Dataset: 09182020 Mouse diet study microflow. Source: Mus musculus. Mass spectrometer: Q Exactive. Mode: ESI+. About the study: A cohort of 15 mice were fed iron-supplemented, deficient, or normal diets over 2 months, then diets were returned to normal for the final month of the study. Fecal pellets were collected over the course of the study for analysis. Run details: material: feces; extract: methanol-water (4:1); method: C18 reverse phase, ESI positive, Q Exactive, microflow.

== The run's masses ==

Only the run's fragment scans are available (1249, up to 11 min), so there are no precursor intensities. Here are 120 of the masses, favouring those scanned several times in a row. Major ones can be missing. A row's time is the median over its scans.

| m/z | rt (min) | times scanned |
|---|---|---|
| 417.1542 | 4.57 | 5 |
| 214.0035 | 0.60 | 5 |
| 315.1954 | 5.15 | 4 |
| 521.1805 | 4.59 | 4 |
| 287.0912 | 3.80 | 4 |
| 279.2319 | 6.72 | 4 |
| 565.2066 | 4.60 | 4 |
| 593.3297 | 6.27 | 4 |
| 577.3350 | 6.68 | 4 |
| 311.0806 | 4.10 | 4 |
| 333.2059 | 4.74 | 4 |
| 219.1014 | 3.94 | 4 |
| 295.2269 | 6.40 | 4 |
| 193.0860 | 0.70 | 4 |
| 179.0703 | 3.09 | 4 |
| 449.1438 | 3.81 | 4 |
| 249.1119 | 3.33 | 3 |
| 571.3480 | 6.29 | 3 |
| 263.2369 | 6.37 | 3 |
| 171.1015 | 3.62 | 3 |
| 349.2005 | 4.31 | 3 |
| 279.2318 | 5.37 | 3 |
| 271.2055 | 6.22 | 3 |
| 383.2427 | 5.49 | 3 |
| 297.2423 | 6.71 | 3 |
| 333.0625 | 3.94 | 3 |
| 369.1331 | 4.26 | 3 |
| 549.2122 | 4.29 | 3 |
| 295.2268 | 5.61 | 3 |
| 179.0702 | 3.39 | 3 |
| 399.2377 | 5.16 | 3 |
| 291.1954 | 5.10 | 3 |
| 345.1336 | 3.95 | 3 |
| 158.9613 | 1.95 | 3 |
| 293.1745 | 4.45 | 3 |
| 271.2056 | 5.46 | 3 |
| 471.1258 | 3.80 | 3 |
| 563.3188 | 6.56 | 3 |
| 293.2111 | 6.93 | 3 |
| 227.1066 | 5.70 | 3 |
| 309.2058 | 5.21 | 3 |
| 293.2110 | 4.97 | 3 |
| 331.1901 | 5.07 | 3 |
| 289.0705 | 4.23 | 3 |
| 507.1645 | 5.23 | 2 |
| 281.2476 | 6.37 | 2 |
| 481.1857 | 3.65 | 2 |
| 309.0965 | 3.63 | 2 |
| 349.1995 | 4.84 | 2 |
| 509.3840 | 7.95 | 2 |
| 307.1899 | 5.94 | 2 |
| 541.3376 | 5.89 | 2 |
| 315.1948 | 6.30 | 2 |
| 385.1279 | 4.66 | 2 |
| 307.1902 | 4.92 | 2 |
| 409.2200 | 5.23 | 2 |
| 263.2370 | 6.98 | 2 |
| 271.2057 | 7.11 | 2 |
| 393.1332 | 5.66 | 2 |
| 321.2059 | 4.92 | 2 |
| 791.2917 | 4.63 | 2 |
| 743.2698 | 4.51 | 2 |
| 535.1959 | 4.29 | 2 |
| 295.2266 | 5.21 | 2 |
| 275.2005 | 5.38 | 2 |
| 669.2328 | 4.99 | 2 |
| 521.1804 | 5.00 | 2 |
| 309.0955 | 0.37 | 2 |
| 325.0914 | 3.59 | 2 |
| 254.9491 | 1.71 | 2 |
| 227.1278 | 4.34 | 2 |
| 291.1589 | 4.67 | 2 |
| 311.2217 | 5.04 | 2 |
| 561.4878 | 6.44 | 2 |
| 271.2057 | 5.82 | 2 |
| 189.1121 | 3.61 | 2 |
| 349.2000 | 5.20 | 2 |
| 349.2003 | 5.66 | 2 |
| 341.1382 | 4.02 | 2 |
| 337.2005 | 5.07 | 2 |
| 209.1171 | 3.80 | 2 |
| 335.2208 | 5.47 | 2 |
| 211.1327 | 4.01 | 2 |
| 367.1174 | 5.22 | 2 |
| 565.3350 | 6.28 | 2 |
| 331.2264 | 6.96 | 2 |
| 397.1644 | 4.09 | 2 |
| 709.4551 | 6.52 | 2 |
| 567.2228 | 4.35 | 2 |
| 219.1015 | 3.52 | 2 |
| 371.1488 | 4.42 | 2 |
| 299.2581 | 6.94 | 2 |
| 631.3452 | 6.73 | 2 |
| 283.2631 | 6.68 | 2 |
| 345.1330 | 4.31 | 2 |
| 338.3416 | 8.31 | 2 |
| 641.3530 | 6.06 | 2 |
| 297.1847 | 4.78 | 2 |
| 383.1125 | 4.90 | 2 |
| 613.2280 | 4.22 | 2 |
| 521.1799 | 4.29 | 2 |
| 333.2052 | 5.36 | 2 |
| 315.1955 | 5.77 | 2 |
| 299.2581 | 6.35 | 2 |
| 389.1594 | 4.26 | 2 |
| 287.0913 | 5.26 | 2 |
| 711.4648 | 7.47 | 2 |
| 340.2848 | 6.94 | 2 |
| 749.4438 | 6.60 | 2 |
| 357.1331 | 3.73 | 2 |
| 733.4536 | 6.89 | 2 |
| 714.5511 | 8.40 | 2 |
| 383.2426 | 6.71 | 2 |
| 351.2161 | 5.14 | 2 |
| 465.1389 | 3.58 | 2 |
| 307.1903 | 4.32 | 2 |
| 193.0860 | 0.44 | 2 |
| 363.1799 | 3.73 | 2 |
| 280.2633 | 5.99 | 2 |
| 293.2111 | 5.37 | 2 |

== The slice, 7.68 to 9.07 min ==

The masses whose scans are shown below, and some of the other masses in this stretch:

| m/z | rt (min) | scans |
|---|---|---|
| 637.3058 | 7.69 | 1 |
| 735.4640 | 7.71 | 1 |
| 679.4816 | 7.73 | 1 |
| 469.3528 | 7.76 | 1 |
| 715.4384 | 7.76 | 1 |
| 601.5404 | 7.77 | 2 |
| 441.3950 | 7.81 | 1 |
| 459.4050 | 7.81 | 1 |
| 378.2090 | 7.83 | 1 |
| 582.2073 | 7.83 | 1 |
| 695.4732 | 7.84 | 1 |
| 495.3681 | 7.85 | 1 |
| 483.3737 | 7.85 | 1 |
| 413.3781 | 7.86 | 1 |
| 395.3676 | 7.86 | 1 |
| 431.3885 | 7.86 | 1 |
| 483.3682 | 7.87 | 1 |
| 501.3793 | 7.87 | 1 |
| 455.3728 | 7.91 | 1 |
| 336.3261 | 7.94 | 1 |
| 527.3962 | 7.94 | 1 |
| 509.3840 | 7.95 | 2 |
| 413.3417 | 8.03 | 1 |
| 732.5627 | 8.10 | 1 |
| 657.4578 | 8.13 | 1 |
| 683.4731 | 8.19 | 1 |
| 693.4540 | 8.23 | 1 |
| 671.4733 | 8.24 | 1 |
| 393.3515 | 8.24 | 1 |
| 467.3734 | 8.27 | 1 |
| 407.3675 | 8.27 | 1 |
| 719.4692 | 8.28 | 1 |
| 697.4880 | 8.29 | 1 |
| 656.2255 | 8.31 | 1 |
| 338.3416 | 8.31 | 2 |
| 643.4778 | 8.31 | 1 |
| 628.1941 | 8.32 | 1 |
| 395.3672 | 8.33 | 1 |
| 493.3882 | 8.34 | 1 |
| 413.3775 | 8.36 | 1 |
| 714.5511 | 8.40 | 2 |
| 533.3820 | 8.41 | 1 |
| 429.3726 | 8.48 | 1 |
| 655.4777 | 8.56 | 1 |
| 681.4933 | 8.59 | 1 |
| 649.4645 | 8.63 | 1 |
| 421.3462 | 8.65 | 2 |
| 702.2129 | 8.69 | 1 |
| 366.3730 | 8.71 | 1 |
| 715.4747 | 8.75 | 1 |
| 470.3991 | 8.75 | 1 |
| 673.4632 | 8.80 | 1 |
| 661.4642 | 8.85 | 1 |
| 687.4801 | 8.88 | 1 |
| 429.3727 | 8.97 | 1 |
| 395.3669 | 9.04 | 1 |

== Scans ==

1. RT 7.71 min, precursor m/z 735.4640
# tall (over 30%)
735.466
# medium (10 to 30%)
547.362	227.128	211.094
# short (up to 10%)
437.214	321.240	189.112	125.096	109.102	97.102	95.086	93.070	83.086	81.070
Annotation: Tentative composition C39H68NaO11+.
Fragment ions:
- 735.466 = C39H68NaO11+ (precursor)
- 547.362 = C30H52NaO7+
- 437.214 = C21H34NaO8+
- 321.240 = C18H34NaO3+
- 227.128 = C12H19O4+
- 211.094 = C9H16NaO4+
- 189.112 = C9H17O4+
- 125.096 = C8H13O+
- 109.102 = C8H13+
- 97.102 = C7H13+
- 95.086 = C7H11+
- 93.070 = C7H9+
- 83.086 = C6H11+
- 81.070 = C6H9+

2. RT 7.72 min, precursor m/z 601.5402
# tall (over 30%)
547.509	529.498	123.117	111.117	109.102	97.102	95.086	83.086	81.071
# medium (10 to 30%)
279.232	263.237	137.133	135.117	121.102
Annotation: Ion C36H73O6+, likely [M+H]+ of C36H72O6; structure open. (p = 0.99).
Fragment ions:
- 547.509 = C36H67O3+ (3 H2O lost)
- 529.498 = C36H65O2+
- 279.232 = C18H31O2+
- 263.237 = C18H31O+
- 137.133 = C10H17+
- 135.117 = C10H15+
- 123.117 = C9H15+
- 121.102 = C9H13+
- 111.117 = C8H15+
- 109.102 = C8H13+
- 97.102 = C7H13+
- 95.086 = C7H11+
- 83.086 = C6H11+
- 81.071 = C6H9+

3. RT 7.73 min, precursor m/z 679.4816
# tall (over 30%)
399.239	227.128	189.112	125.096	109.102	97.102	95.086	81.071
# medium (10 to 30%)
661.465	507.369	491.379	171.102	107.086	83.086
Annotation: Low-mass fragments fit 171.102 C9H15O3+, 125.096 C8H13O+, 109.102 C8H13+, 107.086 C8H11+, 97.102 C7H13+, 95.086 C7H11+, 81.071 C6H9+.

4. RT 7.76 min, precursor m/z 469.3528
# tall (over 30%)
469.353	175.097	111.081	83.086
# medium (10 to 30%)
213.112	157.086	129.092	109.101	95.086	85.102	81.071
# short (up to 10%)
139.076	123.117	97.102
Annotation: Tentative composition C27H49O6+. (p = 0.88).
Fragment ions:
- 469.353 = C27H49O6+ (precursor)
- 213.112 = C11H17O4+
- 175.097 = C8H15O4+
- 157.086 = C8H13O3+
- 139.076 = C8H11O2+
- 129.092 = C7H13O2+
- 123.117 = C9H15+
- 111.081 = C7H11O+
- 109.101 = C8H13+
- 97.102 = C7H13+
- 95.086 = C7H11+
- 85.102 = C6H13+
- 83.086 = C6H11+
- 81.071 = C6H9+

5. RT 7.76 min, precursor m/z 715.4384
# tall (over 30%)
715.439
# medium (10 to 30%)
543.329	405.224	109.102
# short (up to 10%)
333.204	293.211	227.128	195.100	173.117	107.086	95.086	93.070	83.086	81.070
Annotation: Ranked ion formulas (unconfirmed): C36H63N2O12+, score 0.12. Low-mass fragments fit 173.117 C9H17O3+, 109.102 C8H13+, 107.086 C8H11+, 95.086 C7H11+, 93.070 C7H9+, 81.070 C6H9+.

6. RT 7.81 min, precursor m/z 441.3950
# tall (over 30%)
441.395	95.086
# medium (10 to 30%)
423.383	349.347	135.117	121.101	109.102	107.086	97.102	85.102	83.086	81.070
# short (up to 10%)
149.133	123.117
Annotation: A weak lead: MG 24:1, C27H52O4, [M+H]+. (p = 0.59).
Fragment ions:
- 441.395 = C27H53O4+ (precursor)
- 423.383 = C27H51O3+ (H2O lost)
- 349.347 = C24H45O+ (C3H8O3 lost)
- 149.133 = C11H17+
- 135.117 = C10H15+
- 123.117 = C9H15+
- 121.101 = C9H13+
- 109.102 = C8H13+
- 107.086 = C8H11+
- 97.102 = C7H13+
- 95.086 = C7H11+
- 85.102 = C6H13+
- 83.086 = C6H11+
- 81.070 = C6H9+

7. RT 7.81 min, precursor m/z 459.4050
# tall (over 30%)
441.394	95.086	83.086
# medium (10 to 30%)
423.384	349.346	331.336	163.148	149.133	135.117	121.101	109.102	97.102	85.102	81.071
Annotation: A weak lead: MG 24:0;O, C27H54O5, [M+H]+. (p = 0.65).
Fragment ions:
- 441.394 = C27H53O4+ (H2O lost)
- 423.384 = C27H51O3+ (2 H2O lost)
- 163.148 = C12H19+
- 149.133 = C11H17+
- 135.117 = C10H15+
- 121.101 = C9H13+
- 109.102 = C8H13+
- 97.102 = C7H13+
- 95.086 = C7H11+
- 85.102 = C6H13+
- 83.086 = C6H11+
- 81.071 = C6H9+

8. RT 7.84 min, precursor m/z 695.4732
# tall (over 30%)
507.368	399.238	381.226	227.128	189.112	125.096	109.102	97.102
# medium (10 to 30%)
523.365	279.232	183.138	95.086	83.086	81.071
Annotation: Ranked ion formulas (unconfirmed): C39H67O10+, score 0.74. Top candidate: [M+H]+ of C39H66O10. Assuming C39H67O10+: fragments: 523.365 C30H51O7+, 507.368 C30H51O6+, 399.238 C21H35O7+, 279.232 C18H31O2+, 227.128 C12H19O4+, 189.112 C9H17O4+, 183.138 C11H19O2+, 125.096 C8H13O+, 109.102 C8H13+, 97.102 C7H13+, 95.086 C7H11+, 83.086 C6H11+, 81.071 C6H9+.

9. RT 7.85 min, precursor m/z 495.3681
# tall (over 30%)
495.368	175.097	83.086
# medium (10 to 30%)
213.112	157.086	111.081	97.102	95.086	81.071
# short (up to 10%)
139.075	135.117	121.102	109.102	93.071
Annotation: Formula only (level 4): C29H50O6, [M+H]+.
Fragment ions:
- 495.368 = C29H51O6+ (precursor)
- 213.112 = C11H17O4+
- 175.097 = C8H15O4+
- 157.086 = C8H13O3+
- 139.075 = C8H11O2+
- 135.117 = C10H15+
- 121.102 = C9H13+
- 111.081 = C7H11O+
- 109.102 = C8H13+
- 97.102 = C7H13+
- 95.086 = C7H11+
- 93.071 = C7H9+
- 83.086 = C6H11+
- 81.071 = C6H9+

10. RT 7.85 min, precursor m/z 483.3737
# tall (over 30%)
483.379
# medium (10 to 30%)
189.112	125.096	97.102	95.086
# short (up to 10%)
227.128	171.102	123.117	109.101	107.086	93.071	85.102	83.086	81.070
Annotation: Low-mass fragments fit 171.102 C9H15O3+, 125.096 C8H13O+, 123.117 C9H15+, 109.101 C8H13+, 107.086 C8H11+, 97.102 C7H13+, 95.086 C7H11+, 81.070 C6H9+.

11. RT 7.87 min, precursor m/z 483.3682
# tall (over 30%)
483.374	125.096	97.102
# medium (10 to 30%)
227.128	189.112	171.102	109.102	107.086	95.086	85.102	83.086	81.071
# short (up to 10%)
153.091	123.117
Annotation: Ranked ion formulas (unconfirmed): C28H51O6+, score 0.76. Top candidate: [M+H]+ of C28H50O6. Assuming C28H51O6+: peaks explained: 227.128 C12H19O4+, 189.112 C9H17O4+, 171.102 C9H15O3+, 153.091 C9H13O2+, 125.096 C8H13O+, 123.117 C9H15+, 109.102 C8H13+, 107.086 C8H11+, 97.102 C7H13+, 95.086 C7H11+, 85.102 C6H13+, 83.086 C6H11+, 81.071 C6H9+.

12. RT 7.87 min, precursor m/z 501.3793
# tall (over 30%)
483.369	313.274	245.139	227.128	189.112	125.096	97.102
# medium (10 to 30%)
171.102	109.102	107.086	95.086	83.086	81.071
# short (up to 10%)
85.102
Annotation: Tentative composition C28H53O7+.
Fragment ions:
- 483.369 = C28H51O6+ (H2O lost)
- 313.274 = C19H37O3+
- 245.139 = C12H21O5+
- 227.128 = C12H19O4+
- 189.112 = C9H17O4+
- 171.102 = C9H15O3+
- 125.096 = C8H13O+
- 109.102 = C8H13+
- 107.086 = C8H11+
- 97.102 = C7H13+
- 95.086 = C7H11+
- 85.102 = C6H13+
- 83.086 = C6H11+
- 81.071 = C6H9+

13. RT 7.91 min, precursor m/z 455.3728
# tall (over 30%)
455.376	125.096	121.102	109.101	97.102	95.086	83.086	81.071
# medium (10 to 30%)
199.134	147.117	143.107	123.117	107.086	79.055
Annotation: Low-mass fragments fit 147.117 C11H15+, 143.107 C8H15O2+, 125.096 C8H13O+, 123.117 C9H15+, 121.102 C9H13+, 109.101 C8H13+, 107.086 C8H11+, 97.102 C7H13+.

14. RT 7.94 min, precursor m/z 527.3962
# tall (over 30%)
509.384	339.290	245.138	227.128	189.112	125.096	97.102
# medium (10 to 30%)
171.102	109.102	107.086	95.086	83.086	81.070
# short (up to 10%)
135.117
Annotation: Tentative composition C30H55O7+.
Fragment ions:
- 509.384 = C30H53O6+ (H2O lost)
- 339.290 = C21H39O3+
- 245.138 = C12H21O5+
- 227.128 = C12H19O4+
- 189.112 = C9H17O4+
- 171.102 = C9H15O3+
- 135.117 = C10H15+
- 125.096 = C8H13O+
- 109.102 = C8H13+
- 107.086 = C8H11+
- 97.102 = C7H13+
- 95.086 = C7H11+
- 83.086 = C6H11+
- 81.070 = C6H9+

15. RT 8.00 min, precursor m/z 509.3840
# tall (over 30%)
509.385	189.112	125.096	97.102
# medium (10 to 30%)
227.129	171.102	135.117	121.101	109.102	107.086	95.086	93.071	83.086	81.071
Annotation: Tentative composition C30H53O6+. (p = 0.59).
Fragment ions:
- 509.385 = C30H53O6+ (precursor)
- 227.129 = C12H19O4+
- 189.112 = C9H17O4+
- 171.102 = C9H15O3+
- 135.117 = C10H15+
- 125.096 = C8H13O+
- 121.101 = C9H13+
- 109.102 = C8H13+
- 107.086 = C8H11+
- 97.102 = C7H13+
- 95.086 = C7H11+
- 93.071 = C7H9+
- 83.086 = C6H11+
- 81.071 = C6H9+

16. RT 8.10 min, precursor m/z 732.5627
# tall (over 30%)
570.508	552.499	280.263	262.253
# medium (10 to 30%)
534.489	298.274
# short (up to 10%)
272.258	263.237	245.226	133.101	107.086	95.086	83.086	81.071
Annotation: Ion C40H78NO10+, likely [M+H]+ of C40H77NO10; structure open. (p = 0.97). Likely class: Sphingolipids.
Fragment ions:
- 552.499 = C34H66NO4+
- 534.489 = C34H64NO3+
- 280.263 = C18H34NO+
- 272.258 = C16H34NO2+
- 263.237 = C18H31O+
- 262.253 = C18H32N+
- 245.226 = C18H29+
- 133.101 = C10H13+
- 107.086 = C8H11+
- 95.086 = C7H11+
- 83.086 = C6H11+
- 81.071 = C6H9+

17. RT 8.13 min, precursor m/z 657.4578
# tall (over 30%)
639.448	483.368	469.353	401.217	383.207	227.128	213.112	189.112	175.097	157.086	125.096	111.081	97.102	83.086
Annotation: Tentative composition C36H65O10+.
Fragment ions:
- 639.448 = C36H63O9+ (H2O lost)
- 483.368 = C28H51O6+
- 469.353 = C27H49O6+
- 401.217 = C20H33O8+
- 383.207 = C20H31O7+
- 227.128 = C12H19O4+
- 213.112 = C11H17O4+
- 189.112 = C9H17O4+
- 175.097 = C8H15O4+
- 157.086 = C8H13O3+
- 125.096 = C8H13O+
- 111.081 = C7H11O+
- 97.102 = C7H13+
- 83.086 = C6H11+

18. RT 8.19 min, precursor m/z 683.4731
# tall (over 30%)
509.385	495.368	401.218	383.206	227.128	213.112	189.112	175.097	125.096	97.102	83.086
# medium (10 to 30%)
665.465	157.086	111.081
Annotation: Tentative composition C38H67O10+.
Fragment ions:
- 665.465 = C38H65O9+ (H2O lost)
- 509.385 = C30H53O6+
- 495.368 = C29H51O6+
- 401.218 = C20H33O8+
- 227.128 = C12H19O4+
- 213.112 = C11H17O4+
- 189.112 = C9H17O4+
- 175.097 = C8H15O4+
- 157.086 = C8H13O3+
- 125.096 = C8H13O+
- 111.081 = C7H11O+
- 97.102 = C7H13+
- 83.086 = C6H11+

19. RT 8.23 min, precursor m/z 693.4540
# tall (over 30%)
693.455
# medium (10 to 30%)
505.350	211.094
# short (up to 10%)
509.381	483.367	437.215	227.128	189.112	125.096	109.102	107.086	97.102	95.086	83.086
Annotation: Tentative composition C37H66NaO10+.
Fragment ions:
- 693.455 = C37H66NaO10+ (precursor)
- 509.381 = C28H54NaO6+
- 505.350 = C28H50NaO6+
- 483.367 = C26H52NaO6+
- 437.215 = C21H34NaO8+
- 227.128 = C12H19O4+
- 211.094 = C9H16NaO4+
- 189.112 = C9H17O4+
- 125.096 = C8H13O+
- 109.102 = C8H13+
- 107.086 = C8H11+
- 97.102 = C7H13+
- 95.086 = C7H11+
- 83.086 = C6H11+

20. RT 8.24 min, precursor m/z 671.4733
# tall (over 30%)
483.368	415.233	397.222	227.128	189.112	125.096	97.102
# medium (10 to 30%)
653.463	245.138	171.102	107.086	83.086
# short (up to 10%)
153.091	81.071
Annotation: Tentative composition C37H67O10+.
Fragment ions:
- 653.463 = C37H65O9+ (H2O lost)
- 483.368 = C28H51O6+
- 415.233 = C21H35O8+
- 397.222 = C21H33O7+
- 245.138 = C12H21O5+
- 227.128 = C12H19O4+
- 189.112 = C9H17O4+
- 171.102 = C9H15O3+
- 153.091 = C9H13O2+
- 125.096 = C8H13O+
- 107.086 = C8H11+
- 97.102 = C7H13+
- 83.086 = C6H11+
- 81.071 = C6H9+

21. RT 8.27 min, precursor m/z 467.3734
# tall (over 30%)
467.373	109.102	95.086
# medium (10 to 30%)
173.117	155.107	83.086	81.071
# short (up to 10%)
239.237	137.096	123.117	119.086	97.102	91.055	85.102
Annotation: Tentative composition C28H51O5+.
Fragment ions:
- 467.373 = C28H51O5+ (precursor)
- 239.237 = C16H31O+
- 173.117 = C9H17O3+
- 155.107 = C9H15O2+
- 137.096 = C9H13O+
- 123.117 = C9H15+
- 119.086 = C9H11+
- 109.102 = C8H13+
- 97.102 = C7H13+
- 95.086 = C7H11+
- 91.055 = C7H7+
- 85.102 = C6H13+
- 83.086 = C6H11+
- 81.071 = C6H9+

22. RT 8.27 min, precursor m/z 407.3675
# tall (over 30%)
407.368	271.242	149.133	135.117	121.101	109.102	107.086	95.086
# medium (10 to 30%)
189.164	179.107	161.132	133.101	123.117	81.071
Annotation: Ion formula C30H47+; adduct and structure open. (p = 0.97).
Fragment ions:
- 407.368 = C30H47+ (precursor)
- 271.242 = C20H31+
- 189.164 = C14H21+
- 161.132 = C12H17+
- 149.133 = C11H17+
- 135.117 = C10H15+
- 133.101 = C10H13+
- 123.117 = C9H15+
- 121.101 = C9H13+
- 109.102 = C8H13+
- 107.086 = C8H11+
- 95.086 = C7H11+
- 81.071 = C6H9+

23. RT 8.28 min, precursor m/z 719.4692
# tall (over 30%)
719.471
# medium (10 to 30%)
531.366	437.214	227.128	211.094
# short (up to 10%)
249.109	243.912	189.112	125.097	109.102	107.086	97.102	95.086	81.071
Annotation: Low-mass fragments fit 125.097 C8H13O+, 109.102 C8H13+, 107.086 C8H11+, 97.102 C7H13+.

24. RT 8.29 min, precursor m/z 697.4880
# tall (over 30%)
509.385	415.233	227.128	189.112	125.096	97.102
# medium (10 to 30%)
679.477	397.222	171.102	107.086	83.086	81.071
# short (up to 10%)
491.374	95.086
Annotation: C39H69O10+ fits the precursor's mass; [M+H]+ of C39H68O10. Structure not assigned.
Fragment ions:
- 509.385 = C30H53O6+
- 491.374 = C30H51O5+
- 415.233 = C21H35O8+
- 397.222 = C21H33O7+
- 227.128 = C12H19O4+
- 189.112 = C9H17O4+
- 171.102 = C9H15O3+
- 125.096 = C8H13O+
- 107.086 = C8H11+
- 97.102 = C7H13+
- 95.086 = C7H11+
- 83.086 = C6H11+
- 81.071 = C6H9+

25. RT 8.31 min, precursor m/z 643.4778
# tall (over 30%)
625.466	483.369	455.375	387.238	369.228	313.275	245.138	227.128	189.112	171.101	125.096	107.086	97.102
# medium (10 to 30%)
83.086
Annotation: Ion C36H67O9+, likely [M+H]+ of C36H66O9; structure open. (p = 0.99).
Fragment ions:
- 483.369 = C28H51O6+
- 455.375 = C27H51O5+
- 387.238 = C20H35O7+
- 369.228 = C20H33O6+
- 313.275 = C19H37O3+
- 245.138 = C12H21O5+
- 227.128 = C12H19O4+
- 189.112 = C9H17O4+
- 171.101 = C9H15O3+
- 125.096 = C8H13O+
- 107.086 = C8H11+
- 97.102 = C7H13+
- 83.086 = C6H11+

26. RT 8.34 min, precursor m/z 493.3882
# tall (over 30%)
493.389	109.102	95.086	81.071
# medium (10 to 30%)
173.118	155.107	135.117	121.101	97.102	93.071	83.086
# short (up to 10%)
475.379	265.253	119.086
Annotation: Ion formula C30H53O5+; adduct and structure open. (p = 0.97).
Fragment ions:
- 493.389 = C30H53O5+ (precursor)
- 475.379 = C30H51O4+ (H2O lost)
- 265.253 = C18H33O+
- 173.118 = C9H17O3+
- 155.107 = C9H15O2+
- 135.117 = C10H15+
- 121.101 = C9H13+
- 119.086 = C9H11+
- 109.102 = C8H13+
- 97.102 = C7H13+
- 95.086 = C7H11+
- 93.071 = C7H9+
- 83.086 = C6H11+
- 81.071 = C6H9+

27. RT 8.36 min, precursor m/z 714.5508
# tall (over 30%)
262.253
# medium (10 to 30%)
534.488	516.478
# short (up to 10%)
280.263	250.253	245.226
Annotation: A weak lead: HexCer 34:2;O3, C40H75NO9, [M+H]+. (p = 0.63).
Fragment ions:
- 534.488 = C34H64NO3+
- 516.478 = C34H62NO2+
- 280.263 = C18H34NO+
- 262.253 = C18H32N+
- 250.253 = C17H32N+
- 245.226 = C18H29+

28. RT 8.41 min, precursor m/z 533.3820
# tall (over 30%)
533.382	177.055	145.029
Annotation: Likely COc1cc(C=CC(=O)OCCCCCCCCCCCCCCCCCCCCCC(=O)O)ccc1O or a close isomer (C32H52O6, [M+H]+). (p = 0.71). Likely class: Cinnamic acids and derivatives.
Fragment ions:
- 533.382 = C32H53O6+ (precursor)
- 177.055 = C10H9O3+
- 145.029 = C9H5O2+

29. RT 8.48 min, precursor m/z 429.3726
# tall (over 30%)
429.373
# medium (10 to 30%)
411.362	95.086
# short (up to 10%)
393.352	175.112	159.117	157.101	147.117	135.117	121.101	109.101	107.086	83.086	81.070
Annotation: Tentatively CCC(CCC(C)C1CCC2C3C(=O)C=C4CC(O)CCC4(C)C3CCC12C)C(C)C or a related isomer (C29H48O2, [M+H]+). (p = 0.50). Likely class: Steroids and steroid derivatives.
Fragment ions:
- 429.373 = C29H49O2+ (precursor)
- 411.362 = C29H47O+ (H2O lost)
- 393.352 = C29H45+ (2 H2O lost)
- 175.112 = C12H15O+
- 159.117 = C12H15+
- 157.101 = C12H13+
- 147.117 = C11H15+
- 135.117 = C10H15+
- 121.101 = C9H13+
- 109.101 = C8H13+
- 107.086 = C8H11+
- 95.086 = C7H11+
- 83.086 = C6H11+
- 81.070 = C6H9+
Chance of each structure for C29H48O2 [M+H]+:
- CCC(CCC(C)C1CCC2C3C(=O)C=C4CC(O)CCC4(C)C3CCC12C)C(C)C: 0.24
- 6alpha-hydroxystigmast-4-en-3-one, CCC(CCC(C)C1CCC2C3CC(O)C4=CC(=O)CCC4(C)C3CCC12C)C(C)C: 0.10
- CCC(CCC(C)C1CCC2C3C(C=O)=C4CC(O)CCC4(C)C3CCC12C)C(C)C: 0.05
- other: 0.61

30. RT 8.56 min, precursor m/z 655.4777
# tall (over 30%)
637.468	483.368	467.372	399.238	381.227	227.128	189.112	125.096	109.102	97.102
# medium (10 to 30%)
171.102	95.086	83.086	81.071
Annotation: Tentative composition C37H67O9+.
Fragment ions:
- 637.468 = C37H65O8+ (H2O lost)
- 399.238 = C21H35O7+
- 227.128 = C12H19O4+
- 189.112 = C9H17O4+
- 171.102 = C9H15O3+
- 125.096 = C8H13O+
- 109.102 = C8H13+
- 97.102 = C7H13+
- 95.086 = C7H11+
- 83.086 = C6H11+
- 81.071 = C6H9+

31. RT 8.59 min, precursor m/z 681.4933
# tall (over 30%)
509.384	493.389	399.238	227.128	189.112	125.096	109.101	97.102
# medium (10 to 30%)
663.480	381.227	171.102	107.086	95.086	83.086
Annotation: Tentative composition C39H69O9+.
Fragment ions:
- 509.384 = C30H53O6+
- 493.389 = C30H53O5+
- 399.238 = C21H35O7+
- 227.128 = C12H19O4+
- 189.112 = C9H17O4+
- 171.102 = C9H15O3+
- 125.096 = C8H13O+
- 109.101 = C8H13+
- 107.086 = C8H11+
- 97.102 = C7H13+
- 95.086 = C7H11+
- 83.086 = C6H11+

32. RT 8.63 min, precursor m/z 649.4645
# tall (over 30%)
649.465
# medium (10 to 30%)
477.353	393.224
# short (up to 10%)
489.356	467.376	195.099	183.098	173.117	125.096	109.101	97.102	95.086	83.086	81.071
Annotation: Ion C36H66NaO8+, likely [M+Na]+ of C36H66O8; structure open. (p = 0.92).
Fragment ions:
- 649.465 = C36H66NaO8+ (precursor)
- 489.356 = C28H50NaO5+
- 195.099 = C9H16NaO3+
- 173.117 = C9H17O3+
- 125.096 = C8H13O+
- 109.101 = C8H13+
- 97.102 = C7H13+
- 95.086 = C7H11+
- 83.086 = C6H11+
- 81.071 = C6H9+

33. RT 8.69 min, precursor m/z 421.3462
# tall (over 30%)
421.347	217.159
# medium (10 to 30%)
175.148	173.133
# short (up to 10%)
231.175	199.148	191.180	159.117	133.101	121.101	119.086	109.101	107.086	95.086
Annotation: Ion formula C30H45O+; adduct and structure open. (p = 0.98).
Fragment ions:
- 421.347 = C30H45O+ (precursor)
- 231.175 = C16H23O+
- 217.159 = C15H21O+
- 199.148 = C15H19+
- 191.180 = C14H23+
- 175.148 = C13H19+
- 173.133 = C13H17+
- 159.117 = C12H15+
- 133.101 = C10H13+
- 121.101 = C9H13+
- 119.086 = C9H11+
- 109.101 = C8H13+
- 107.086 = C8H11+
- 95.086 = C7H11+

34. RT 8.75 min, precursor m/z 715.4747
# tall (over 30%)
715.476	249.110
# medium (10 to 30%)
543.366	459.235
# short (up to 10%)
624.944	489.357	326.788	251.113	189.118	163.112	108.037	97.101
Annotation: Ranked ion formulas (unconfirmed): C40H68NaO9+, score 0.52. Top candidate: [M+Na]+ of C40H68O9. Assuming C40H68NaO9+: assigned product ions: 543.366 C31H52NaO6+, 489.357 C28H50NaO5+, 459.235 C24H36NaO7+, 249.110 C12H18NaO4+, 163.112 C11H15O+, 97.101 C7H13+.

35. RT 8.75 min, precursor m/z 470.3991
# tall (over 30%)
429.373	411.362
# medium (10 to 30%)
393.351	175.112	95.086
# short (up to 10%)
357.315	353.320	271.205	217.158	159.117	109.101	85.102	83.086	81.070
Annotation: Ion formula C31H52NO2+; adduct and structure open. Another ion of the same compound would help confirm this. (p = 0.95).
Fragment ions:
- 429.373 = C29H49O2+ (C2H3N lost)
- 411.362 = C29H47O+ (C2H5NO lost)
- 393.351 = C29H45+ (C2H7NO2 lost)
- 357.315 = C25H41O+
- 353.320 = C26H41+
- 217.158 = C15H21O+
- 175.112 = C12H15O+
- 159.117 = C12H15+
- 109.101 = C8H13+
- 95.086 = C7H11+
- 85.102 = C6H13+
- 83.086 = C6H11+
- 81.070 = C6H9+

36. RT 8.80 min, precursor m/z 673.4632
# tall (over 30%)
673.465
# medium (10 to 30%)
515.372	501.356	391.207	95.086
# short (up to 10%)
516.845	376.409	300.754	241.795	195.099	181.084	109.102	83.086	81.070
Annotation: Low-mass fragments fit 109.102 C8H13+, 95.086 C7H11+, 81.070 C6H9+.

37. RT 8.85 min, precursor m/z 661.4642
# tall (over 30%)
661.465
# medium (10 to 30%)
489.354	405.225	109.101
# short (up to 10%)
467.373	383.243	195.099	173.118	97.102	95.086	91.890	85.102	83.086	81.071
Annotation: Ion formula C37H66NaO8+; adduct and structure open. (p = 0.98). Likely class: Glycerolipids.
Fragment ions:
- 661.465 = C37H66NaO8+ (precursor)
- 467.373 = C28H51O5+
- 405.225 = C21H34NaO6+
- 383.243 = C21H35O6+
- 195.099 = C9H16NaO3+
- 173.118 = C9H17O3+
- 109.101 = C8H13+
- 97.102 = C7H13+
- 95.086 = C7H11+
- 85.102 = C6H13+
- 83.086 = C6H11+
- 81.071 = C6H9+

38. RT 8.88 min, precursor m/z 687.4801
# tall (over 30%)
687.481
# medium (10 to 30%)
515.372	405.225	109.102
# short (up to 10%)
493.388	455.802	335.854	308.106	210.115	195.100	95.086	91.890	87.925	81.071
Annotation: Tentative composition C39H68NaO8+.
Fragment ions:
- 687.481 = C39H68NaO8+ (precursor)
- 515.372 = C30H52NaO5+
- 493.388 = C28H54NaO5+
- 405.225 = C21H34NaO6+
- 195.100 = C9H16NaO3+
- 109.102 = C8H13+
- 95.086 = C7H11+
- 81.071 = C6H9+

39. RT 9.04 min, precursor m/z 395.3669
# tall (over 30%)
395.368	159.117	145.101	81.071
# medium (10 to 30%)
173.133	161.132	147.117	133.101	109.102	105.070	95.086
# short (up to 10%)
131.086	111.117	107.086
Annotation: Tentative composition C29H47+. (p = 0.88). Likely class: Steroids and steroid derivatives.
Fragment ions:
- 395.368 = C29H47+ (precursor)
- 173.133 = C13H17+
- 161.132 = C12H17+
- 159.117 = C12H15+
- 147.117 = C11H15+
- 145.101 = C11H13+
- 133.101 = C10H13+
- 131.086 = C10H11+
- 111.117 = C8H15+
- 109.102 = C8H13+
- 107.086 = C8H11+
- 105.070 = C8H9+
- 95.086 = C7H11+
- 81.071 = C6H9+
Chance of each structure:
- Ikshusterol, CCC(CCC(C)C1CCC2C3C(O)C=C4CC(O)CCC4(C)C3CCC12C)C(C)C as [M+H-2H2O]+: 0.19
- Stigmast-4-ene-3,6-diol, CCC(CCC(C)C1CCC2C3CC(O)C4=CC(O)CCC4(C)C3CCC12C)C(C)C as [M+H-2H2O]+: 0.04
- CCC(CCC(C)C1CCC2C3C=CC4=CC=CCC4(C)C3CCC12C)C(C)C as [M+H]+: 0.04
- other: 0.73

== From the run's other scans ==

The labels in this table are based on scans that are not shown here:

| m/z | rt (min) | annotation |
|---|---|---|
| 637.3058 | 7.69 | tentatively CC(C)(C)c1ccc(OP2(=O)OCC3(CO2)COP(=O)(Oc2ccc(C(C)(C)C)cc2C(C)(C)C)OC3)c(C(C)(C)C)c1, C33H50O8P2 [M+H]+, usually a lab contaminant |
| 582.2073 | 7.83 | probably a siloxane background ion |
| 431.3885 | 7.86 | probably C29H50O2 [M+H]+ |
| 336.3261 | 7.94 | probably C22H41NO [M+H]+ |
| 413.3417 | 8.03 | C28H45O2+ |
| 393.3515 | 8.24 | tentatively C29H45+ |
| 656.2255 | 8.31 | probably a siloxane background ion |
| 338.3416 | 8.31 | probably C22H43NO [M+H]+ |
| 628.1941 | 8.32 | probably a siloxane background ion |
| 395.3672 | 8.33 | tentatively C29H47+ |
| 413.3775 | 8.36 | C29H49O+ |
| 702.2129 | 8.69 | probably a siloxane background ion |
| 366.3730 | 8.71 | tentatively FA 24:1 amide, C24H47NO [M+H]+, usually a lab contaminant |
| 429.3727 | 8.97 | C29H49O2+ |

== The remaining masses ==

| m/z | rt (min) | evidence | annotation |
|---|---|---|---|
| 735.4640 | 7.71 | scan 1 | tentatively C39H68NaO11+ |
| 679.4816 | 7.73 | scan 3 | no label |
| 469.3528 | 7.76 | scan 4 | tentatively C27H49O6+ |
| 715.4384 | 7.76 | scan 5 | no label |
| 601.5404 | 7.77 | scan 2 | probably C36H72O6 [M+H]+ |
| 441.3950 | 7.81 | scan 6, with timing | tentatively MG 24:1, C27H52O4 [M+H]+, though it may just be [M+H-H2O]+ of the molecule that gives 459.4050 (tentatively MG 24:0;O) |
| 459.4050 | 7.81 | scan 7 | tentatively MG 24:0;O, C27H54O5 [M+H]+ |
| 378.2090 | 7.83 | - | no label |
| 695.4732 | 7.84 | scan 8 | no label |
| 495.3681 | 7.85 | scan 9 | probably C29H50O6 [M+H]+ |
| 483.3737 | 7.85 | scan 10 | no label |
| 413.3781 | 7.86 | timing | probably [M+H-H2O]+ of the molecule that gives 431.3885 (C29H50O2) |
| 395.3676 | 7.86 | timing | probably [M+H-2H2O]+ of the molecule that gives 431.3885 (C29H50O2) |
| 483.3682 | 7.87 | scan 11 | no label |
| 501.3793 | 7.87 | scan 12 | tentatively C28H53O7+ |
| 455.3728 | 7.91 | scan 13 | no label |
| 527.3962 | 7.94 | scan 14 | tentatively C30H55O7+ |
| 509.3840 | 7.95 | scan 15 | tentatively C30H53O6+ |
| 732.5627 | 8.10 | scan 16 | probably C40H77NO10 [M+H]+ |
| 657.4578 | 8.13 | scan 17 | tentatively C36H65O10+ |
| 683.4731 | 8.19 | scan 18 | tentatively C38H67O10+ |
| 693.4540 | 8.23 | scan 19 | tentatively C37H66NaO10+ |
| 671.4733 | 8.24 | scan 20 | tentatively C37H67O10+ |
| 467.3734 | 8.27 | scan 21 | tentatively C28H51O5+ |
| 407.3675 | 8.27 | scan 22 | C30H47+ |
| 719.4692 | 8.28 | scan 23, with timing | probably [M+Na]+ of the molecule that gives 697.4880 (C39H68O10) |
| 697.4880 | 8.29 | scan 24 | probably C39H68O10 [M+H]+ |
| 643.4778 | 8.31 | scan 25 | probably C36H66O9 [M+H]+ |
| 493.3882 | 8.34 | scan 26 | C30H53O5+ |
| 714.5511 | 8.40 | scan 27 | tentatively HexCer 34:2;O3, C40H75NO9 [M+H]+ |
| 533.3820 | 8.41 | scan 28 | likely COc1cc(C=CC(=O)OCCCCCCCCCCCCCCCCCCCCCC(=O)O)ccc1O or an isomer, C32H52O6 [M+H]+ |
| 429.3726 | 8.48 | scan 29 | tentatively CCC(CCC(C)C1CCC2C3C(=O)C=C4CC(O)CCC4(C)C3CCC12C)C(C)C or an isomer, C29H48O2 [M+H]+ |
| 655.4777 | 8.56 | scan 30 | tentatively C37H67O9+ |
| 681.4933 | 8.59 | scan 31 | tentatively C39H69O9+ |
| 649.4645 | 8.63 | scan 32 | probably C36H66O8 [M+Na]+ |
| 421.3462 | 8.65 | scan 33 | C30H45O+ |
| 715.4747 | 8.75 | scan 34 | no label |
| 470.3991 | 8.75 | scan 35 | probably C31H52NO2+ |
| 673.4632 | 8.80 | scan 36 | no label |
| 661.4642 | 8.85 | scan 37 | C37H66NaO8+ |
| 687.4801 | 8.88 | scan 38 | tentatively C39H68NaO8+ |
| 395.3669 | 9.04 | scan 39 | tentatively C29H47+ |

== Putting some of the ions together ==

- At 7.86 min, 3 masses probably come from one molecule, C29H50O2: 431.3885 [M+H]+, 413.3781 [M+H-H2O]+ and 395.3676 [M+H-2H2O]+.
- At 8.29 min, 2 masses probably come from one molecule, C39H68O10: 697.4880 [M+H]+ and 719.4692 [M+Na]+.